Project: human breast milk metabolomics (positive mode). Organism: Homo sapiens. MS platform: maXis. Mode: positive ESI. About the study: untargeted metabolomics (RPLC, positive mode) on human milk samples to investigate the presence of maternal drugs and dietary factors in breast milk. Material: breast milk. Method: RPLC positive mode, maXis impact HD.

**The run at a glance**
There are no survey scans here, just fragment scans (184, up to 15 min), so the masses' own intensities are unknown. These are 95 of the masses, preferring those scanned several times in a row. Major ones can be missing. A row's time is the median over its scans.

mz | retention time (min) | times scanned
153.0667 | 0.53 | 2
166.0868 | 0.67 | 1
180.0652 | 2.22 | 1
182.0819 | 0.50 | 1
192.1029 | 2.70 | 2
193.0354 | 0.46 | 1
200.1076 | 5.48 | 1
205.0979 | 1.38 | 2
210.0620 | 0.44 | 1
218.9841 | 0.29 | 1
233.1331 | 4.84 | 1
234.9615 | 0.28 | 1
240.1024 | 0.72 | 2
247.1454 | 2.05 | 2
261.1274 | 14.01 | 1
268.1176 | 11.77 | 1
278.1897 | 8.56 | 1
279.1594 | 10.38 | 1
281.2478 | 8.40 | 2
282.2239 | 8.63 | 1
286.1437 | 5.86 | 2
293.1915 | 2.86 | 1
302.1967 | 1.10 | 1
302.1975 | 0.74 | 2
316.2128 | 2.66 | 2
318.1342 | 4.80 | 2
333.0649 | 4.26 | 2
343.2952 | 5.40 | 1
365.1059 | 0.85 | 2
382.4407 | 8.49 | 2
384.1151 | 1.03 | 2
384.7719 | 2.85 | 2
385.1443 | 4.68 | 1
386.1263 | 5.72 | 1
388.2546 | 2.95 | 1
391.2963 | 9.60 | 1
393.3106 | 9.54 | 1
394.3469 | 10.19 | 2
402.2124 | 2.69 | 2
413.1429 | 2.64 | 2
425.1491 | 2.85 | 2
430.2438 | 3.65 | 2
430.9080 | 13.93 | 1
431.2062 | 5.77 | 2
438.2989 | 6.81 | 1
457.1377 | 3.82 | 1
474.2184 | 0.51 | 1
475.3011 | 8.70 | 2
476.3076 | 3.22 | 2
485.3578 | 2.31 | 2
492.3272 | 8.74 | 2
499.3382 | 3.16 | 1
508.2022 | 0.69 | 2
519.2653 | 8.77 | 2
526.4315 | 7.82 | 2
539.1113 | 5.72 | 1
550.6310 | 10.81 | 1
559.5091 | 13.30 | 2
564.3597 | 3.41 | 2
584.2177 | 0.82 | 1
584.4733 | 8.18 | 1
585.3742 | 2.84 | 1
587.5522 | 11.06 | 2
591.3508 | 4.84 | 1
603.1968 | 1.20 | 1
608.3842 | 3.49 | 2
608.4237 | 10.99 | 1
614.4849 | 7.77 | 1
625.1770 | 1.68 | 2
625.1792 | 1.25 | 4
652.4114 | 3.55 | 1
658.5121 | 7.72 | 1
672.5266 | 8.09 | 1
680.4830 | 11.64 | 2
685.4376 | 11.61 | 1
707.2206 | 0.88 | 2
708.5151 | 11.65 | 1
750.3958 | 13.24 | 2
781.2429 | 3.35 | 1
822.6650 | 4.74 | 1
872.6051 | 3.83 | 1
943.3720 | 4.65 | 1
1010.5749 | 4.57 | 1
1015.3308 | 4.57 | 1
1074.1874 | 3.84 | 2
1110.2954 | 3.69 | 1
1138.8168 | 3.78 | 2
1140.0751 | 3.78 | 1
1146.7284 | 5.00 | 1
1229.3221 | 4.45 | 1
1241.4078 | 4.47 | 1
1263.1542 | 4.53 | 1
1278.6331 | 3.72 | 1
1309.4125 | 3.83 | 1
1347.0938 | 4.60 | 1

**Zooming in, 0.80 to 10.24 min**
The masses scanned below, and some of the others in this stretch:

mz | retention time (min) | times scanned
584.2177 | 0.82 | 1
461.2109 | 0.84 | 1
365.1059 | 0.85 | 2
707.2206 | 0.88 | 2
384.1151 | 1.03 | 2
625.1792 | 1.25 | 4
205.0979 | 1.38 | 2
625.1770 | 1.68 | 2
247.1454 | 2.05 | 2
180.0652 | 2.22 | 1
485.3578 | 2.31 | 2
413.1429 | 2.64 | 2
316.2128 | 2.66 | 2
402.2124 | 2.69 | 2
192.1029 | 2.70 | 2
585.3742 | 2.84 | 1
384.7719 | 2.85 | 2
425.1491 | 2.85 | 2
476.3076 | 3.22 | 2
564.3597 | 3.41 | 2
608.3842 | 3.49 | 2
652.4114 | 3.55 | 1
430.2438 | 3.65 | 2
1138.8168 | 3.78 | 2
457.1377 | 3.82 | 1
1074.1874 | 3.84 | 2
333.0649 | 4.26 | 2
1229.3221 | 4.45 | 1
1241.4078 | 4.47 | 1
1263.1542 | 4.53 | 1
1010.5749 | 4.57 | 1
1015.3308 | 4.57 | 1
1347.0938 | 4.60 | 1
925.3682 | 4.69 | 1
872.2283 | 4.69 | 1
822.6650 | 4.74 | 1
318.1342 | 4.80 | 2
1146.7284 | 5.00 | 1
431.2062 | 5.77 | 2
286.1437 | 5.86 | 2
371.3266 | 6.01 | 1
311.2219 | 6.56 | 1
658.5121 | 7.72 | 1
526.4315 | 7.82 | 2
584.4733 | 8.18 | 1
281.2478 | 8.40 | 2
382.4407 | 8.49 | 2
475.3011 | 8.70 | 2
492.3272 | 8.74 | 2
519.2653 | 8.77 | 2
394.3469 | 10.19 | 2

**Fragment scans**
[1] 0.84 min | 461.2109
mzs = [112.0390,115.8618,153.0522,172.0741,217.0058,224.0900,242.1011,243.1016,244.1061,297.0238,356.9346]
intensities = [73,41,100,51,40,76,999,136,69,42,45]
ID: Likely pantothenic acid, CC(C)(CO)C(O)C(=O)NCCC(=O)O (C9H17NO5, [2M+Na]+). This ion alone may not settle the call.
Peak formulas, by exact mass:
- m/z 217.0058 C4H6N2NaO7+
- m/z 112.0390 C5H6NO2+

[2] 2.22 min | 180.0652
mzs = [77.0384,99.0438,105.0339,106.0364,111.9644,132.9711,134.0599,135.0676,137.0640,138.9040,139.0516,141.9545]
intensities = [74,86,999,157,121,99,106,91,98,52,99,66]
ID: Hippuric acid, O=C(O)CNC(=O)c1ccccc1; C9H9NO3, [M+H]+. No standard was run. Likely class: Benzene and substituted derivatives.
Chance of each structure for C9H9NO3 [M+H]+:
- Hippuric acid, O=C(O)CNC(=O)c1ccccc1: 0.91
- none of these: 0.09
Peak formulas, by exact mass:
- m/z 134.0599 C8H8NO+
- m/z 105.0339 C7H5O+ benzoyl
- m/z 99.0438 C5H7O2+
- m/z 77.0384 C6H5+ phenyl

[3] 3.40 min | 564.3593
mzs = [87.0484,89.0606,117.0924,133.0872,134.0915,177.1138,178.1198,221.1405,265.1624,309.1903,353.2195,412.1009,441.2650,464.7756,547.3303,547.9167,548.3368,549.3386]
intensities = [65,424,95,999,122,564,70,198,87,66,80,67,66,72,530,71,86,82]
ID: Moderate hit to dodecaethylene glycol, OCCOCCOCCOCCOCCOCCOCCOCCOCCOCCOCCOCCO; C24H50O13 as [M+NH4]+. The formula is firmer than the structure.
Peak formulas, by exact mass:
- m/z 547.3303 C24H51O13+
- m/z 309.1903 C14H29O7+
- m/z 265.1624 C12H25O6+
- m/z 221.1405 C10H21O5+
- m/z 177.1138 C8H17O4+
- m/z 133.0872 C6H13O3+
- m/z 117.0924 C6H13O2+
- m/z 89.0606 C4H9O2+

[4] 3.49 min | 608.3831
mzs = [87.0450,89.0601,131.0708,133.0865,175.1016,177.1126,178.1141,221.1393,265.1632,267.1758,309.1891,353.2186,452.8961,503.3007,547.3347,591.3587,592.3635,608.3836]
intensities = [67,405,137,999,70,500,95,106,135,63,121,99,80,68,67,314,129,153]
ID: Likely HO-PEG13-OH, OCCOCCOCCOCCOCCOCCOCCOCCOCCOCCOCCOCCOCCO (C26H54O14, [M+NH4]+).
Chance of each structure for C26H54O14 [M+NH4]+:
- HO-PEG13-OH, OCCOCCOCCOCCOCCOCCOCCOCCOCCOCCOCCOCCOCCO: 0.82
- none of these: 0.18
Peak formulas, by exact mass:
- m/z 608.3836 C26H58NO14+ precursor
- m/z 591.3587 C26H55O14+
- m/z 547.3347 C24H51O13+
- m/z 309.1891 C14H29O7+
- m/z 267.1758 C19H23O+
- m/z 265.1632 C12H25O6+
- m/z 221.1393 C10H21O5+
- m/z 177.1126 C8H17O4+
- m/z 133.0865 C6H13O3+
- m/z 131.0708 C6H11O3+
- m/z 89.0601 C4H9O2+
- m/z 87.0450 C4H7O2+

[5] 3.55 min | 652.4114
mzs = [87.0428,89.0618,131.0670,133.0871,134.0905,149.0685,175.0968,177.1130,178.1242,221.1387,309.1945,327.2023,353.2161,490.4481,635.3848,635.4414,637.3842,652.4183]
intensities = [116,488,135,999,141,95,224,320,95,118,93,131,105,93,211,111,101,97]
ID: Likely HO-PEG14-OH, OCCOCCOCCOCCOCCOCCOCCOCCOCCOCCOCCOCCOCCOCCO (C28H58O15, [M+NH4]+). Likely class: Organooxygen compounds.
Chance of each structure for C28H58O15 [M+NH4]+:
- HO-PEG14-OH, OCCOCCOCCOCCOCCOCCOCCOCCOCCOCCOCCOCCOCCOCCO: 0.80
- none of these: 0.20
Peak formulas, by exact mass:
- m/z 652.4183 C28H62NO15+ precursor
- m/z 635.3848 C28H59O15+
- m/z 353.2161 C16H33O8+
- m/z 327.2023 C14H31O8+
- m/z 221.1387 C10H21O5+
- m/z 178.1242 C11H16NO+
- m/z 177.1130 C8H17O4+
- m/z 175.0968 C8H15O4+
- m/z 133.0871 C6H13O3+
- m/z 87.0428 C4H7O2+

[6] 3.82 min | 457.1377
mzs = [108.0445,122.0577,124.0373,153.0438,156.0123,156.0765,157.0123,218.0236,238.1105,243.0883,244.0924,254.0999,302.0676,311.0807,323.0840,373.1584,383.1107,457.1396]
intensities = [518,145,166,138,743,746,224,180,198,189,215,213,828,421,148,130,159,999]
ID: Ion C18H25N4O8S+, likely [M+H]+ of C18H24N4O8S; structure open. Likely class: Benzene and substituted derivatives. This scan alone may not settle the call.
Chance of each structure for C18H24N4O8S [M+H]+:
- COc1cc(NS(=O)(=O)c2ccc(NC3OC(C)C(O)C(O)C3O)cc2)nc(OC)n1 (in silico): 0.17
- none of these: 0.83
Peak formulas, by exact mass:
- m/z 457.1396 C18H25N4O8S+ precursor
- m/z 323.0840 C13H15N4O4S+
- m/z 238.1105 C9H20NO4S+
- m/z 156.0765 C6H10N3O2+
- m/z 156.0123 C6H6NO2S+
- m/z 108.0445 C6H6NO+

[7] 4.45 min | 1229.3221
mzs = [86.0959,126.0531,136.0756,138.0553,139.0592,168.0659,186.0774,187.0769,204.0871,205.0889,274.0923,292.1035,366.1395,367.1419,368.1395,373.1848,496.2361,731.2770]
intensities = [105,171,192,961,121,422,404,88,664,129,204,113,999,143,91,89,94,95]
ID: By mass alone: 86.0959 C5H12N+. No formula scored well. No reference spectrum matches.

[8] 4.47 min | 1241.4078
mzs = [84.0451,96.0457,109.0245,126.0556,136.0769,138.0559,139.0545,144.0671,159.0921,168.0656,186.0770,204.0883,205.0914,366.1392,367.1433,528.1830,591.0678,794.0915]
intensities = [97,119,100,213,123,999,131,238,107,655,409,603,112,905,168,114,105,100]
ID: By mass alone: 84.0451 C4H6NO+. No formula scored well. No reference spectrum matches.

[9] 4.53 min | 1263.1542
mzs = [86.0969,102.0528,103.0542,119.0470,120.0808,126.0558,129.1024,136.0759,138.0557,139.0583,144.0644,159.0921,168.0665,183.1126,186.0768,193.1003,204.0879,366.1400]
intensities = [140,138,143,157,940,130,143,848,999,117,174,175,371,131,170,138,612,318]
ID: By mass alone: 86.0969 C5H12N+. No formula scored well. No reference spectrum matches.

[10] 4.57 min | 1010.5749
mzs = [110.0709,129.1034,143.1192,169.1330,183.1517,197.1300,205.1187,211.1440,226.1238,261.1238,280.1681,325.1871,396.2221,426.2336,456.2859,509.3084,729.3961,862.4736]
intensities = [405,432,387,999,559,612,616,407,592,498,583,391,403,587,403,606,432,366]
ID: No formula scored well. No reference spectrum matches.

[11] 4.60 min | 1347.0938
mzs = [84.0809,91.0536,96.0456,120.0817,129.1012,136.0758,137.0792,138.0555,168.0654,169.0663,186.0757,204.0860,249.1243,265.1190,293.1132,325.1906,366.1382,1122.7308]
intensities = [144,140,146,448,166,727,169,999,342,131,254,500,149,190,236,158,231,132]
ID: By mass alone: 120.0817 C8H10N+, 84.0809 C5H10N+. Possible markers: 120.0817 (phenylalanine immonium). No formula scored well. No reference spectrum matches.

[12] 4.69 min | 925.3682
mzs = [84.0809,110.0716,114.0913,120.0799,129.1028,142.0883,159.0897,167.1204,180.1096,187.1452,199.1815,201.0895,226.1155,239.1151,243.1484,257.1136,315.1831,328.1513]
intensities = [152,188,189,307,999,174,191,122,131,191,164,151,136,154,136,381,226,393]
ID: By mass alone: 84.0809 C5H10N+. Possible markers: 84.0809 (lysine or pipecolate immonium). No formula scored well. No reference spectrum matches.

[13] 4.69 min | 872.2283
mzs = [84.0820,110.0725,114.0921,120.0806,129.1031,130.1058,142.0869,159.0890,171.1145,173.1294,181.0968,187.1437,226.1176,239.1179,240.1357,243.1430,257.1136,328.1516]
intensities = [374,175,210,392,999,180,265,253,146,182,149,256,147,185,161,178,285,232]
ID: By mass alone: 84.0820 C5H10N+. Possible markers: 84.0820 (lysine or pipecolate immonium). No formula scored well. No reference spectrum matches.

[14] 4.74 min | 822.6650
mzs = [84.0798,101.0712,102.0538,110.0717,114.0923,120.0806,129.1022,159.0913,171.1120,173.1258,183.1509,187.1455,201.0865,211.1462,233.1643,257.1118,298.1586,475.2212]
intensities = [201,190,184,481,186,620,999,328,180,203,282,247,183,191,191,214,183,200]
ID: By mass alone: 102.0538 C4H8NO2+, 101.0712 C4H9N2O+, 84.0798 C5H10N+. Possible markers: 84.0798 (lysine or pipecolate immonium). No formula scored well. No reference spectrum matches.

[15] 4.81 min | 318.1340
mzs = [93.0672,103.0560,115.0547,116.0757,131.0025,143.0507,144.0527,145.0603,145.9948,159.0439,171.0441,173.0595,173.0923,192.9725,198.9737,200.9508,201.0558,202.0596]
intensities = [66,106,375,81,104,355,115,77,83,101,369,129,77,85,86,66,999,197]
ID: Composition C17H20NO5+; not identified further.
Peak formulas, by exact mass:
- m/z 201.0558 C12H9O3+
- m/z 173.0595 C11H9O2+
- m/z 171.0441 C11H7O2+
- m/z 159.0439 C10H7O2+
- m/z 143.0507 C10H7O+
- m/z 115.0547 C9H7+
- m/z 103.0560 C8H7+

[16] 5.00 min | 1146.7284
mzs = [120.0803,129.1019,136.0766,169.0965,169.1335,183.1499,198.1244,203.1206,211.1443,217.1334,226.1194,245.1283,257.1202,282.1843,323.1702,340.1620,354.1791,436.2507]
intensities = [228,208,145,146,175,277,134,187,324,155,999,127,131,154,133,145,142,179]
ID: No formula scored well. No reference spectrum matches.

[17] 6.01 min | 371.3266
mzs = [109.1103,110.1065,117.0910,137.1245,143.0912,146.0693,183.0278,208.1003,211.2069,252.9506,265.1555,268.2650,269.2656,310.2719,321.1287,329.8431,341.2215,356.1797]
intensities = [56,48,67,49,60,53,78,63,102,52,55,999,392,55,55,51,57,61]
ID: Ion formula probably C21H43N2O3+. This scan alone may not settle the call.
Peak formulas, by exact mass:
- m/z 310.2719 C19H36NO2+
- m/z 268.2650 C17H34NO+
- m/z 211.2069 C14H27O+
- m/z 117.0910 C6H13O2+

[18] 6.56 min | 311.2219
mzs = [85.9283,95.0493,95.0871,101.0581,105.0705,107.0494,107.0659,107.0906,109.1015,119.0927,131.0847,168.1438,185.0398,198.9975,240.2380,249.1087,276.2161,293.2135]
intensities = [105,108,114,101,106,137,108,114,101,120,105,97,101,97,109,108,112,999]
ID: Composition C18H31O4+; not identified further.
Peak formulas, by exact mass:
- m/z 293.2135 C18H29O3+
- m/z 131.0847 C10H11+
- m/z 109.1015 C8H13+
- m/z 107.0494 C7H7O+
- m/z 105.0705 C8H9+
- m/z 95.0871 C7H11+
- m/z 95.0493 C6H7O+

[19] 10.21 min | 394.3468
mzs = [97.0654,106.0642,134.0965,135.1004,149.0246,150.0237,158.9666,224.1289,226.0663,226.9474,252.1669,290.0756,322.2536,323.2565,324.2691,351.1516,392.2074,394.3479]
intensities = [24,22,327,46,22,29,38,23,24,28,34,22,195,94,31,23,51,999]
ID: Ion C28H44N+, likely [M+H]+ of C28H43N; structure open. Likely class: Benzene and substituted derivatives.
Peak formulas, by exact mass:
- m/z 394.3479 C28H44N+ precursor
- m/z 324.2691 C23H34N+
- m/z 322.2536 C23H32N+
- m/z 134.0965 C9H12N+
- m/z 106.0642 C7H8N+

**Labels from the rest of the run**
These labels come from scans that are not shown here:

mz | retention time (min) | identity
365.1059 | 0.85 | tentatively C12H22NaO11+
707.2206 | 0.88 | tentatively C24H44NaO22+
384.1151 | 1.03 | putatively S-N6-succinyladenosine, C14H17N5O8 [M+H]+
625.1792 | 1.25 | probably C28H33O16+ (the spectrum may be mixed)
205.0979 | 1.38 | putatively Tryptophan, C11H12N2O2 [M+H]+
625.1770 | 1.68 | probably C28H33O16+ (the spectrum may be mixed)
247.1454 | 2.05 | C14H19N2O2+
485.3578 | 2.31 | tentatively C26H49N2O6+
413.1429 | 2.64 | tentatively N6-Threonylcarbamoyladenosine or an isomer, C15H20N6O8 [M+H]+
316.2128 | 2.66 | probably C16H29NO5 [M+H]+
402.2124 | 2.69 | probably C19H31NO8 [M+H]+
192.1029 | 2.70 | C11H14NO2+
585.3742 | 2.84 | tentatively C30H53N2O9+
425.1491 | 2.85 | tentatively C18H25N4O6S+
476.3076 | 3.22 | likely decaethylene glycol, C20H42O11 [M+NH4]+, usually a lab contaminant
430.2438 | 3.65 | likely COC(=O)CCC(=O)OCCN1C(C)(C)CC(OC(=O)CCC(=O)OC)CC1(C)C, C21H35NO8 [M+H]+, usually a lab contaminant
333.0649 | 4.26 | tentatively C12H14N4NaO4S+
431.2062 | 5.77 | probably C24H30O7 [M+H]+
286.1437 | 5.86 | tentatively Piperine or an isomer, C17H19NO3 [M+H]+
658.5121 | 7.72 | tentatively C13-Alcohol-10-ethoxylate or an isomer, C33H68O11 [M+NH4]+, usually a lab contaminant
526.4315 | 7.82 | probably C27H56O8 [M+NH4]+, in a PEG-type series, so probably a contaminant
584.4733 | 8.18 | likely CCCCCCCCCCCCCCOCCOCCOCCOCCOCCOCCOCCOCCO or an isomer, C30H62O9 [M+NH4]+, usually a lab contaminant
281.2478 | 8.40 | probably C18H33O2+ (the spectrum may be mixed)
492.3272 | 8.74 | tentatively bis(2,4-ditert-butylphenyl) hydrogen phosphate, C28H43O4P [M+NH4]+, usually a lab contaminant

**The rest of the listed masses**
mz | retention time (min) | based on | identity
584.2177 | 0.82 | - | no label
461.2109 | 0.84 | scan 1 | likely pantothenic acid, C9H17NO5 [2M+Na]+
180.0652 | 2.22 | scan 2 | Hippuric acid, C9H9NO3 [M+H]+
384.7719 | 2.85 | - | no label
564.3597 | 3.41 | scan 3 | tentatively dodecaethylene glycol or an isomer, C24H50O13 [M+NH4]+, usually a lab contaminant
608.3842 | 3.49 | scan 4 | likely HO-PEG13-OH, C26H54O14 [M+NH4]+, usually a lab contaminant
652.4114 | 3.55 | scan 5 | likely HO-PEG14-OH, C28H58O15 [M+NH4]+, usually a lab contaminant
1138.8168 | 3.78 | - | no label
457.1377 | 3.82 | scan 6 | probably C18H24N4O8S [M+H]+
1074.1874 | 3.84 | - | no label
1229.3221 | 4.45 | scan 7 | no label
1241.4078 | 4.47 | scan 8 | no label
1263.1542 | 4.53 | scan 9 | no label
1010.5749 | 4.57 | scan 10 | no label
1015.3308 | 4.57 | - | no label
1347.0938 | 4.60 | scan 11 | no label
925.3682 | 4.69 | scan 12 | no label
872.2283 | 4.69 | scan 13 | no label
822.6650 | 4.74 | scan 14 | no label
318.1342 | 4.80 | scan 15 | C17H20NO5+
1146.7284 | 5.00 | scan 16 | no label
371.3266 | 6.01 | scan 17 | tentatively C21H43N2O3+
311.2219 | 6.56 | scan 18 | C18H31O4+
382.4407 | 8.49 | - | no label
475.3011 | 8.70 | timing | probably [M+H]+ of the molecule that gives 492.3272 (C28H43O4P), usually a lab contaminant
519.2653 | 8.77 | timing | probably [M+2Na-H]+ of the molecule that gives 492.3272 (C28H43O4P), usually a lab contaminant
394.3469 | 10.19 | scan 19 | probably C28H43N [M+H]+

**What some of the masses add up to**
- At 8.74 min, 3 masses probably come from one molecule, tentatively bis(2,4-ditert-butylphenyl) hydrogen phosphate (C28H43O4P), usually a lab contaminant: 492.3272 [M+NH4]+, 475.3011 [M+H]+ and 519.2653 [M+2Na-H]+.